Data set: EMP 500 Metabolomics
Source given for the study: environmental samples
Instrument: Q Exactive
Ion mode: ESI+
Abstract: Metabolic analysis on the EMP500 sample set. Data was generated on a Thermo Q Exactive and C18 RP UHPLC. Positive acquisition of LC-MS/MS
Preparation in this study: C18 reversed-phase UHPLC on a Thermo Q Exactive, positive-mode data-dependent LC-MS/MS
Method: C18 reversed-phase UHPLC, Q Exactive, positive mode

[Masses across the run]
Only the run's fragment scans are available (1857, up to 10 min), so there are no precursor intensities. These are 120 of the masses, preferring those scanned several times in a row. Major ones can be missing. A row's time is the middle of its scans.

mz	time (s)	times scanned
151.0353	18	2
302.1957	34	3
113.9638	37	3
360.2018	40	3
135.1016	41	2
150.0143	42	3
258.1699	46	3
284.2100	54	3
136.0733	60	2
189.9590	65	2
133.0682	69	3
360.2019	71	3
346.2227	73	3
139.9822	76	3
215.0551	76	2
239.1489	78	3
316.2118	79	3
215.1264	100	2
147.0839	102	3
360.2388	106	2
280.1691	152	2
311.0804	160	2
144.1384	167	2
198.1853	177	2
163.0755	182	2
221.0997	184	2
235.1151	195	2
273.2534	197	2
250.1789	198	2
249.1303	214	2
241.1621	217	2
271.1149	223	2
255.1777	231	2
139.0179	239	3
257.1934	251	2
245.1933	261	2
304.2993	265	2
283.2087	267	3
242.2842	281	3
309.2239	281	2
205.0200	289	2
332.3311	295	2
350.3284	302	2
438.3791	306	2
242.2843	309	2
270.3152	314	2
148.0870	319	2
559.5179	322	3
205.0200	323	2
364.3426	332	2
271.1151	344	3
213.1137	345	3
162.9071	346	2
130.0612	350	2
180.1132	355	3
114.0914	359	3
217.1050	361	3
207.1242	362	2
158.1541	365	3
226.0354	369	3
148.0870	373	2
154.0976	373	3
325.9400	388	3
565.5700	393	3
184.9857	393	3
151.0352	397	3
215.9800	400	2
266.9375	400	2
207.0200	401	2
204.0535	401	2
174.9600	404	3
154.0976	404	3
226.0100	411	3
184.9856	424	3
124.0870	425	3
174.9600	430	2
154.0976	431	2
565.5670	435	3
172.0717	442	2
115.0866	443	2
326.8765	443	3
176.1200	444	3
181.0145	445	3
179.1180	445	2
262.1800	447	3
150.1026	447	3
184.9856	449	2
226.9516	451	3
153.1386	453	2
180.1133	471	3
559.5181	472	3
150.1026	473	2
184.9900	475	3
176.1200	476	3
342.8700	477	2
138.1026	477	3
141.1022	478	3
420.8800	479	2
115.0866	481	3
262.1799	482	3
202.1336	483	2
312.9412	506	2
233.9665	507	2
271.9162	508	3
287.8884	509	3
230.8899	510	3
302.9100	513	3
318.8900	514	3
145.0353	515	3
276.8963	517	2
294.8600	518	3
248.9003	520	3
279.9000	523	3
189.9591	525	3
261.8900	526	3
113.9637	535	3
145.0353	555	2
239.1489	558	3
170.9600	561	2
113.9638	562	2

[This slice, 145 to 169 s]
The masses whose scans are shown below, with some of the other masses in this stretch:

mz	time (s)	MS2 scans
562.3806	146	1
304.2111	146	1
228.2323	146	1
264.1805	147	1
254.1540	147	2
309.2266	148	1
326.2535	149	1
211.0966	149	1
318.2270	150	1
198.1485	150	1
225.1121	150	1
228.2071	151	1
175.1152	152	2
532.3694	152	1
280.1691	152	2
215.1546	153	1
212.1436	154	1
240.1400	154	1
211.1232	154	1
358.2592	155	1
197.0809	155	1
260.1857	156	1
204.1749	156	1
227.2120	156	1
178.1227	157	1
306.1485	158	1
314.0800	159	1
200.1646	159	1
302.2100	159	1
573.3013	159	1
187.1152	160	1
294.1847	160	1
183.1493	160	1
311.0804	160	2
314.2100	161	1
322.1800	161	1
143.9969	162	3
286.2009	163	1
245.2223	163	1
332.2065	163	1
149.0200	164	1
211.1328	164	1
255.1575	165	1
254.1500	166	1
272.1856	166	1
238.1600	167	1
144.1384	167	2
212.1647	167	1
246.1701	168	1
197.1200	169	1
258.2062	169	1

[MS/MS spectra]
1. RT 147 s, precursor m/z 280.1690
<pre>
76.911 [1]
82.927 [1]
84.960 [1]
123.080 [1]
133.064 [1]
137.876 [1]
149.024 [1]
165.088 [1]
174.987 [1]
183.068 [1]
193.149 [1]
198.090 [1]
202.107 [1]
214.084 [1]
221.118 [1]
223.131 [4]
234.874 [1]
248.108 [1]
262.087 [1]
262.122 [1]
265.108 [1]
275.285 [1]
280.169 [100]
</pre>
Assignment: Ion formula probably C19H22NO+. A better scan would help confirm this.

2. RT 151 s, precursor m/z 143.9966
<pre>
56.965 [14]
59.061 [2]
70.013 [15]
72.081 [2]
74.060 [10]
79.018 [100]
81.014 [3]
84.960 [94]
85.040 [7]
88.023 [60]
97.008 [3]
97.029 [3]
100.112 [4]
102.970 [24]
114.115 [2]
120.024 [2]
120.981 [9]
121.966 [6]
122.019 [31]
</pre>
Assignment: Small ions: 79.018 C5H3O+. No confident formula. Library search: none.

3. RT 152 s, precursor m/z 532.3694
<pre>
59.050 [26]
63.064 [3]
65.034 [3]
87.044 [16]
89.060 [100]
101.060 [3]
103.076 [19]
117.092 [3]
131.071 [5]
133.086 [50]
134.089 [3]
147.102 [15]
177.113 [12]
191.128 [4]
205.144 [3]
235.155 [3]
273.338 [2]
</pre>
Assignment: Likely formula C24H50O11 ([M+NH4]+, ion C24H54NO11+). Estimated probability 0.90. Likely class: Organooxygen compounds.
Possible structures for C24H50O11 [M+NH4]+ (probability): COCCOCCOCCOCCOCCOCCOCCOCCOCCOCCOC(C)C, p=0.17; other, p=0.83
Peaks: 59.050 = C3H7O+; 87.044 = C4H7O2+; 89.060 = C4H9O2+; 103.076 = C5H11O2+; 131.071 = C6H11O3+; 133.086 = C6H13O3+; 147.102 = C7H15O3+; 177.113 = C8H17O4+

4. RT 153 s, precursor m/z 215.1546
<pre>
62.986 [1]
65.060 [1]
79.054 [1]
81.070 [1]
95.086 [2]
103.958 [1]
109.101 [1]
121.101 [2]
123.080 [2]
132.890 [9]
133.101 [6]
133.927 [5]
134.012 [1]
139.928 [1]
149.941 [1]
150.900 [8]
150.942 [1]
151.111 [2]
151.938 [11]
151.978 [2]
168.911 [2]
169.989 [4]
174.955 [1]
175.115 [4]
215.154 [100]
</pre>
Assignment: Small ions: 133.101 C10H13+, 121.101 C9H13+, 109.101 C8H13+, 95.086 C7H11+, 81.070 C6H9+, 79.054 C6H7+. No confident formula. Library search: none.

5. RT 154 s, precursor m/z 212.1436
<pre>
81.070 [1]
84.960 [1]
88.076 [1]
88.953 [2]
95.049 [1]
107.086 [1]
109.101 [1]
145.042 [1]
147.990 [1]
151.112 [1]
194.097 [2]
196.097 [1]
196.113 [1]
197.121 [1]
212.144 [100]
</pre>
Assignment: Ion formula probably C15H18N+. A better scan would help confirm this.

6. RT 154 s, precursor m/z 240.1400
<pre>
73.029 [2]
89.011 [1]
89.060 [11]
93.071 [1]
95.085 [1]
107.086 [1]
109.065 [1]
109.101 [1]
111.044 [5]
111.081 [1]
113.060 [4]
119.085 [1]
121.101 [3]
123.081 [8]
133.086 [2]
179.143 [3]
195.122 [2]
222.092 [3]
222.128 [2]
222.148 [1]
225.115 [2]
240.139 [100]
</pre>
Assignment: Small ions: 121.101 C9H13+, 119.085 C9H11+, 109.101 C8H13+, 107.086 C8H11+, 95.085 C7H11+. No confident formula. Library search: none.

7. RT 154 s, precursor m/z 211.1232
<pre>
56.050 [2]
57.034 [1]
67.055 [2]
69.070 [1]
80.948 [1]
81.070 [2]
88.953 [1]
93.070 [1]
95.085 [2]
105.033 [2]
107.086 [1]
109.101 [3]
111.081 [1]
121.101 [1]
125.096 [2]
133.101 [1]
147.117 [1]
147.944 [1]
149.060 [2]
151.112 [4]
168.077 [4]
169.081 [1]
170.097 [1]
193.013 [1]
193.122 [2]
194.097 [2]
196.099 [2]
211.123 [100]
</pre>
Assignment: Neutral losses: NH3 to 194.097. Small ions: 170.097 C12H12N+, 147.117 C11H15+, 133.101 C10H13+, 121.101 C9H13+, 109.101 C8H13+, 107.086 C8H11+, 95.085 C7H11+, 93.070 C7H9+, 81.070 C6H9+, 69.070 C5H9+, 67.055 C5H7+. No confident formula. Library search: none.

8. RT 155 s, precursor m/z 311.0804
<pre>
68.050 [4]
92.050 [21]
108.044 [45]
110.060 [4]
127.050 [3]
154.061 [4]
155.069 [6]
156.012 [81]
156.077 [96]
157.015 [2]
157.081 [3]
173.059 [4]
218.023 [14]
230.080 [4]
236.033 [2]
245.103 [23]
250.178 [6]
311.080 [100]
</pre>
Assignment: Level 2: Sulfadimethoxine | C12H14N4O4S | [M+H]+ | COc1cc(NS(=O)(=O)c2ccc(N)cc2)nc(OC)n1 The spectrum does not separate it from Sulfadoxine (COc1ncnc(NS(=O)(=O)c2ccc(N)cc2)c1OC). Belongs to Benzenoids / Benzene and substituted derivatives.
Peaks: 92.050 = C6H6N+; 108.044 = C6H6NO+; 110.060 = C6H8NO+; 127.050 = C5H7N2O2+; 154.061 = C6H8N3O2+; 156.012 = C6H6NO2S+; 156.077 = C6H10N3O2+; 218.023 = C6H8N3O4S+ (C6H7N lost); 245.103 = C12H13N4O2+ (H2O2S lost); 311.080 = precursor

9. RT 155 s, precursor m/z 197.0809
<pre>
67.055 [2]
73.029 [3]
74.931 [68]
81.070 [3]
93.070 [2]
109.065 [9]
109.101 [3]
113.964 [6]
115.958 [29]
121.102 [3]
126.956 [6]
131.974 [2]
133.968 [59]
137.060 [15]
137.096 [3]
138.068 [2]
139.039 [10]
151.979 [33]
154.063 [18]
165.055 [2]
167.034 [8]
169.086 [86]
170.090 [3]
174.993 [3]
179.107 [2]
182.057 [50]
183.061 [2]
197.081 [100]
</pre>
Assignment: Likely formula C10H12O4 ([M+H]+, ion C10H13O4+).

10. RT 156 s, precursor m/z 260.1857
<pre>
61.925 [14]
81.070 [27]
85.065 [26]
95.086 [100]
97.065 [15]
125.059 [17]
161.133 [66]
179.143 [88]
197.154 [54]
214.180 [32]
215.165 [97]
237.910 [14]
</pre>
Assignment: Ion formula C13H26NO4+; adduct and structure open. Estimated probability 0.96.
Peaks: 81.070 = C6H9+; 85.065 = C5H9O+; 95.086 = C7H11+; 97.065 = C6H9O+; 125.059 = C7H9O2+; 161.133 = C12H17+; 179.143 = C12H19O+; 197.154 = C12H21O2+ (CH5NO2 lost); 214.180 = C12H24NO2+ (CH2O2 lost); 215.165 = C12H23O3+ (CH3NO lost)

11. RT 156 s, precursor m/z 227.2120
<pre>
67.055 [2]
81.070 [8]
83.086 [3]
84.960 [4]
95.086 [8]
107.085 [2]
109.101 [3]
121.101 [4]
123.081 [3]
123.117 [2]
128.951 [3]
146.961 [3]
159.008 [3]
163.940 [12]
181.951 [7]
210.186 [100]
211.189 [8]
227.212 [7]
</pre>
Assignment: Ion formula C13H27N2O+; adduct and structure open. Estimated probability 0.95.
Peaks: 81.070 = C6H9+; 95.086 = C7H11+; 210.186 = C13H24NO+ (NH3 lost); 227.212 = precursor

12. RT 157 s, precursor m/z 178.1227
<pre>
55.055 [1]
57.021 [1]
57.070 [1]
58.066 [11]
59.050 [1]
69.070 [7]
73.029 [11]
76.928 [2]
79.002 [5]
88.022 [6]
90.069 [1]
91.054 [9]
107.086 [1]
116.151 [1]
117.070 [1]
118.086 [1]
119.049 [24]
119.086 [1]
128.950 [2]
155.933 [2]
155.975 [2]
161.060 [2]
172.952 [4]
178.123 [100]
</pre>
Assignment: Ion formula C11H16NO+; adduct and structure open. Estimated probability 1.00.
Possible structures for C11H16NO [M]+ (probability): trimethyl(phenacyl)azanium, C[N+](C)(C)CC(=O)c1ccccc1, p=0.40; (2-formylphenyl)methyl-trimethylazanium, C[N+](C)(C)Cc1ccccc1C=O, p=0.14; (3-formylphenyl)methyl-trimethylazanium, C[N+](C)(C)Cc1cccc(C=O)c1, p=0.10; (4-formylphenyl)methyl-trimethylazanium, C[N+](C)(C)Cc1ccc(C=O)cc1, p=0.03; other, p=0.33
Peaks: 55.055 = C4H7+; 57.070 = C4H9+; 58.066 = C3H8N+; 59.050 = C3H7O+; 69.070 = C5H9+; 91.054 = C7H7+ (C4H9NO lost); 107.086 = C8H11+ (C3H5NO lost); 117.070 = C9H9+ (C2H7NO lost); 119.049 = C8H7O+ (C3H9N lost); 119.086 = C9H11+ (C2H5NO lost); 178.123 = precursor

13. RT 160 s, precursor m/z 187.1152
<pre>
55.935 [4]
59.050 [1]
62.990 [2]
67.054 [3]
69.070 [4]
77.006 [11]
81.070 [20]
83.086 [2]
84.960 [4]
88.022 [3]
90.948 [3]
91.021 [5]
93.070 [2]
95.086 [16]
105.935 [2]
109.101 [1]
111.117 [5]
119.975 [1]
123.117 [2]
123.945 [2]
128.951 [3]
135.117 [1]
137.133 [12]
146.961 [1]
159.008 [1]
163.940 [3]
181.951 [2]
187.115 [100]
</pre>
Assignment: Ion formula C10H19OS+; adduct and structure open. Estimated probability 0.99.
Peaks: 59.050 = C3H7O+; 62.990 = CH3OS+; 67.054 = C5H7+; 69.070 = C5H9+; 77.006 = C2H5OS+; 81.070 = C6H9+; 83.086 = C6H11+; 91.021 = C3H7OS+ (C7H12 lost); 93.070 = C7H9+; 95.086 = C7H11+ (C3H8OS lost); 109.101 = C8H13+ (C2H6OS lost); 111.117 = C8H15+ (C2H4OS lost); 123.117 = C9H15+ (CH4OS lost); 135.117 = C10H15+; 137.133 = C10H17+ (H2OS lost); 187.115 = precursor

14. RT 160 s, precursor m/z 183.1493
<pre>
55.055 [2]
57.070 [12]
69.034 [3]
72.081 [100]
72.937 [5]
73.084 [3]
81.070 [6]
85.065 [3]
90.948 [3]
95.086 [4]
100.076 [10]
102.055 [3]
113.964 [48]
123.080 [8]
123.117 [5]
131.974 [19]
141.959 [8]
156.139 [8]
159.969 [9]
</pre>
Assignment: Likely formula C10H18N2O ([M+H]+, ion C10H19N2O+). Estimated probability 0.95.
Peaks: 57.070 = C4H9+; 72.081 = C4H10N+; 81.070 = C6H9+; 100.076 = C5H10NO+ (C5H9N lost); 123.080 = C8H11O+ (C2H8N2 lost); 123.117 = C9H15+ (CH4N2O lost); 156.139 = C9H18NO+ (HCN lost)

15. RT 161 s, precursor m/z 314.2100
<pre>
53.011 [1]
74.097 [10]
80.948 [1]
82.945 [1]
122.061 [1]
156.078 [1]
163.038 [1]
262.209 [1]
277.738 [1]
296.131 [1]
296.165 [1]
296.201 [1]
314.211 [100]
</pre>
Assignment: Ion formula probably C20H28NO2+. A better scan would help confirm this. Estimated probability 0.84.
Possible structures for C20H27NO2 [M+H]+ (probability): Oxilorphan, Oc1ccc2c(c1)C13CCCCC1(O)C(C2)N(CC1CC1)CC3, p=0.13; other, p=0.87
Peaks: 74.097 = C4H12N+; 122.061 = C7H8NO+; 296.201 = C20H26NO+ (H2O lost); 314.211 = precursor

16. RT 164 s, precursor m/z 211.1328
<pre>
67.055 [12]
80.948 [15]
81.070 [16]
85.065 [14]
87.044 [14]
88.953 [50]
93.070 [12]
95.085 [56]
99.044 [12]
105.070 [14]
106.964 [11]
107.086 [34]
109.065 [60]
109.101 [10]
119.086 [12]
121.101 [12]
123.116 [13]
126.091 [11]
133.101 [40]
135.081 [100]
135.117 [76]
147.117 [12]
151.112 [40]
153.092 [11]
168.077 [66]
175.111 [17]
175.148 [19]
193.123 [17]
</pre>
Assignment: Likely formula C12H18O3 ([M+H]+, ion C12H19O3+). Estimated probability 0.96.
Peaks: 67.055 = C5H7+; 81.070 = C6H9+; 85.065 = C5H9O+; 87.044 = C4H7O2+; 93.070 = C7H9+; 95.085 = C7H11+; 99.044 = C5H7O2+; 105.070 = C8H9+; 107.086 = C8H11+; 109.065 = C7H9O+; 109.101 = C8H13+; 119.086 = C9H11+ (C3H8O3 lost); 121.101 = C9H13+ (C3H6O3 lost); 123.116 = C9H15+ (C3H4O3 lost); 133.101 = C10H13+ (C2H6O3 lost); 135.081 = C9H11O+ (C3H8O2 lost); 135.117 = C10H15+ (C2H4O3 lost); 147.117 = C11H15+ (CH2O2 + H2O lost); 151.112 = C10H15O+ (C2H4O2 lost); 153.092 = C9H13O2+ (C3H6O lost); 168.077 = C9H12O3+•; 175.111 = C12H15O+ (2 H2O lost); 193.123 = C12H17O2+ (H2O lost)

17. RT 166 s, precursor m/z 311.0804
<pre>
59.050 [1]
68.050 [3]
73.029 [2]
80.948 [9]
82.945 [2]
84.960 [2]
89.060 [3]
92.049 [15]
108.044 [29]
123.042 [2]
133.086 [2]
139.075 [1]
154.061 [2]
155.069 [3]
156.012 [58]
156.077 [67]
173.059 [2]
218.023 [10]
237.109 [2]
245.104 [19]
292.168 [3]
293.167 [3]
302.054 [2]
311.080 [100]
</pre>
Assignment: Level 2: Sulfadimethoxine | C12H14N4O4S | [M+H]+ | COc1cc(NS(=O)(=O)c2ccc(N)cc2)nc(OC)n1 Alternative with the same formula: Sulfadoxine (COc1ncnc(NS(=O)(=O)c2ccc(N)cc2)c1OC). Belongs to Benzenoids > Benzene and substituted derivatives.
Peaks: 92.049 = C6H6N+; 108.044 = C6H6NO+; 154.061 = C6H8N3O2+; 156.012 = C6H6NO2S+; 156.077 = C6H10N3O2+; 218.023 = C6H8N3O4S+ (C6H7N lost); 245.104 = C12H13N4O2+ (H2O2S lost); 311.080 = precursor

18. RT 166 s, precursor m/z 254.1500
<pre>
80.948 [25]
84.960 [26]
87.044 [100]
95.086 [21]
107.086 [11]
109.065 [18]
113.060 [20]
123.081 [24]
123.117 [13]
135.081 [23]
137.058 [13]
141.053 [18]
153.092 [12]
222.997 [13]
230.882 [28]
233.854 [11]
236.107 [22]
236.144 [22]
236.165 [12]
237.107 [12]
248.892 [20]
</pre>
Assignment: Small ions: 135.081 C9H11O+, 123.117 C9H15+, 113.060 C6H9O2+, 109.065 C7H9O+, 107.086 C8H11+, 95.086 C7H11+, 87.044 C4H7O2+. Tentative formulas, best first: C12H20N3O3+, score 0.08. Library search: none.

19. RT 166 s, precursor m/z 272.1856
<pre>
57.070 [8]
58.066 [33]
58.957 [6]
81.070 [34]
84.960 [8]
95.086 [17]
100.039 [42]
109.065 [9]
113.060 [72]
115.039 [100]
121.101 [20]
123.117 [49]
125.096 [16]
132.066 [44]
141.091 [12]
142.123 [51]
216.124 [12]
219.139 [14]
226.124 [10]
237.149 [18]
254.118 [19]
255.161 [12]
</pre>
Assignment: Ion formula C14H26NO4+; adduct and structure open. Estimated probability 0.98.
Peaks: 57.070 = C4H9+; 81.070 = C6H9+; 95.086 = C7H11+; 109.065 = C7H9O+; 113.060 = C6H9O2+; 115.039 = C5H7O3+; 121.101 = C9H13+; 123.117 = C9H15+; 125.096 = C8H13O+; 141.091 = C8H13O2+; 216.124 = C10H18NO4+ (C4H8 lost); 219.139 = C14H19O2+ (2 H2O + NH3 lost); 237.149 = C14H21O3+ (H2O + NH3 lost)

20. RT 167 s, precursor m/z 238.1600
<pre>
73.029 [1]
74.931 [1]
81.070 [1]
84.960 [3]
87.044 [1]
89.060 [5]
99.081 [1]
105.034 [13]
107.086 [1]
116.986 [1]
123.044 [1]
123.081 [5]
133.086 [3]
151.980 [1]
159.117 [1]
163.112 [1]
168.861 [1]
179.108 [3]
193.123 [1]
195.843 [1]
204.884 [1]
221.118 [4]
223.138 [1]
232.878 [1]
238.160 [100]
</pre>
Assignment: Small ions: 159.117 C12H15+, 107.086 C8H11+, 89.060 C4H9O2+, 81.070 C6H9+. Commonly read as 89.060 (polyethylene glycol unit), though other structures fit. No confident formula. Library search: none.

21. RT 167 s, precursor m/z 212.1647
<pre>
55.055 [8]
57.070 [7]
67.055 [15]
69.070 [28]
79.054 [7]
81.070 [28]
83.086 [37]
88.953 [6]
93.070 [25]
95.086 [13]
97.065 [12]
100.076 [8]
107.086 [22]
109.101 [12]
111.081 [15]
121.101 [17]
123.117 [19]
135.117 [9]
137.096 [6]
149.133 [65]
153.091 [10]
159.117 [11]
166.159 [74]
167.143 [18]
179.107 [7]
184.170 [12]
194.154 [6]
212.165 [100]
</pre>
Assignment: Level 3: related to the [M+H-H2O]+ ion of Dodecanedioic acid, O=C(O)CCCCCCCCCCC(=O)O, with +HN -O (-0.9840 Da). Ion formula C12H22NO2+. The scaffold is a hypothesis.
Peaks: 55.055 = C4H7+; 57.070 = C4H9+; 67.055 = C5H7+; 69.070 = C5H9+; 79.054 = C6H7+; 81.070 = C6H9+; 83.086 = C6H11+; 93.070 = C7H9+; 95.086 = C7H11+; 97.065 = C6H9O+; 107.086 = C8H11+; 109.101 = C8H13+; 111.081 = C7H11O+; 121.101 = C9H13+ (C3H9NO2 lost); 123.117 = C9H15+ (C3H7NO2 lost); 135.117 = C10H15+ (C2H7NO2 lost); 149.133 = C11H17+ (CH5NO2 lost); 159.117 = C12H15+ (2 H2O + NH3 lost); 166.159 = C11H20N+ (CH2O2 lost); 167.143 = C11H19O+ (CH3NO lost); 212.165 = precursor

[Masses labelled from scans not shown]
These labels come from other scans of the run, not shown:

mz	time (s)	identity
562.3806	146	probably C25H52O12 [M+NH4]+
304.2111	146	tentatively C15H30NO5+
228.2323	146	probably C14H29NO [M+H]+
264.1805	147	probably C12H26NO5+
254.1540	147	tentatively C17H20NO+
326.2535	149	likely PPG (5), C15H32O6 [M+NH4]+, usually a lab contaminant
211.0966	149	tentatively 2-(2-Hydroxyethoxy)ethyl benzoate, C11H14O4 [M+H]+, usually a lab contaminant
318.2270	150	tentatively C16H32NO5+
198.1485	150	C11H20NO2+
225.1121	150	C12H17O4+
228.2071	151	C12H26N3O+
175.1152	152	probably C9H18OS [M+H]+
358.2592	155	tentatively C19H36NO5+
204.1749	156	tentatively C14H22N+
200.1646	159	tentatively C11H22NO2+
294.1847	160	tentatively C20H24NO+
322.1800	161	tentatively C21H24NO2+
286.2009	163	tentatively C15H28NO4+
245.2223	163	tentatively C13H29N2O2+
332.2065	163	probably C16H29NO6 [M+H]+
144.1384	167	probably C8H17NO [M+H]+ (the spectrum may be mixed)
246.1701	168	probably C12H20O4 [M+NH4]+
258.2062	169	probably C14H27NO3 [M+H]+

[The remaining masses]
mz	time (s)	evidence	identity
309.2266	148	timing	probably [M+H]+ of the molecule that gives 326.2535 (likely PPG (5)), usually a lab contaminant
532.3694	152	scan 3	probably C24H50O11 [M+NH4]+
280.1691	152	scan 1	tentatively C19H22NO+
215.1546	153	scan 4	not assigned
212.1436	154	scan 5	tentatively C15H18N+
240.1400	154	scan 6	not assigned
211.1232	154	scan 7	not assigned
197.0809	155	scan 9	probably C10H12O4 [M+H]+
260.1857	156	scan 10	C13H26NO4+
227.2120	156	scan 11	C13H27N2O+
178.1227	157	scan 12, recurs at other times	C11H16NO+ (perhaps background, or a peak's tail)
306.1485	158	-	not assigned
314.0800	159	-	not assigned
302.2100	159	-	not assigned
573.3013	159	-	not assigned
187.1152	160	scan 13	C10H19OS+
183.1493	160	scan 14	probably C10H18N2O [M+H]+
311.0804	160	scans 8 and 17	putatively Sulfadimethoxine or an isomer, C12H14N4O4S [M+H]+, often an added standard
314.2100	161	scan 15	tentatively C20H28NO2+
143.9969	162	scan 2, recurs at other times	not assigned (perhaps background, or a peak's tail)
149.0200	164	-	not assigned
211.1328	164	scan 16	probably C12H18O3 [M+H]+
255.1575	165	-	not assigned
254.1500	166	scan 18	not assigned
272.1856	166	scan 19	C14H26NO4+
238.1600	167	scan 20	not assigned
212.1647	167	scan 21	C12H22NO2+
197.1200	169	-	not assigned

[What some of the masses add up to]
- At 149 s, 2 masses probably come from one molecule, likely PPG (5) (C15H32O6), usually a lab contaminant: 326.2535 [M+NH4]+ and 309.2266 [M+H]+.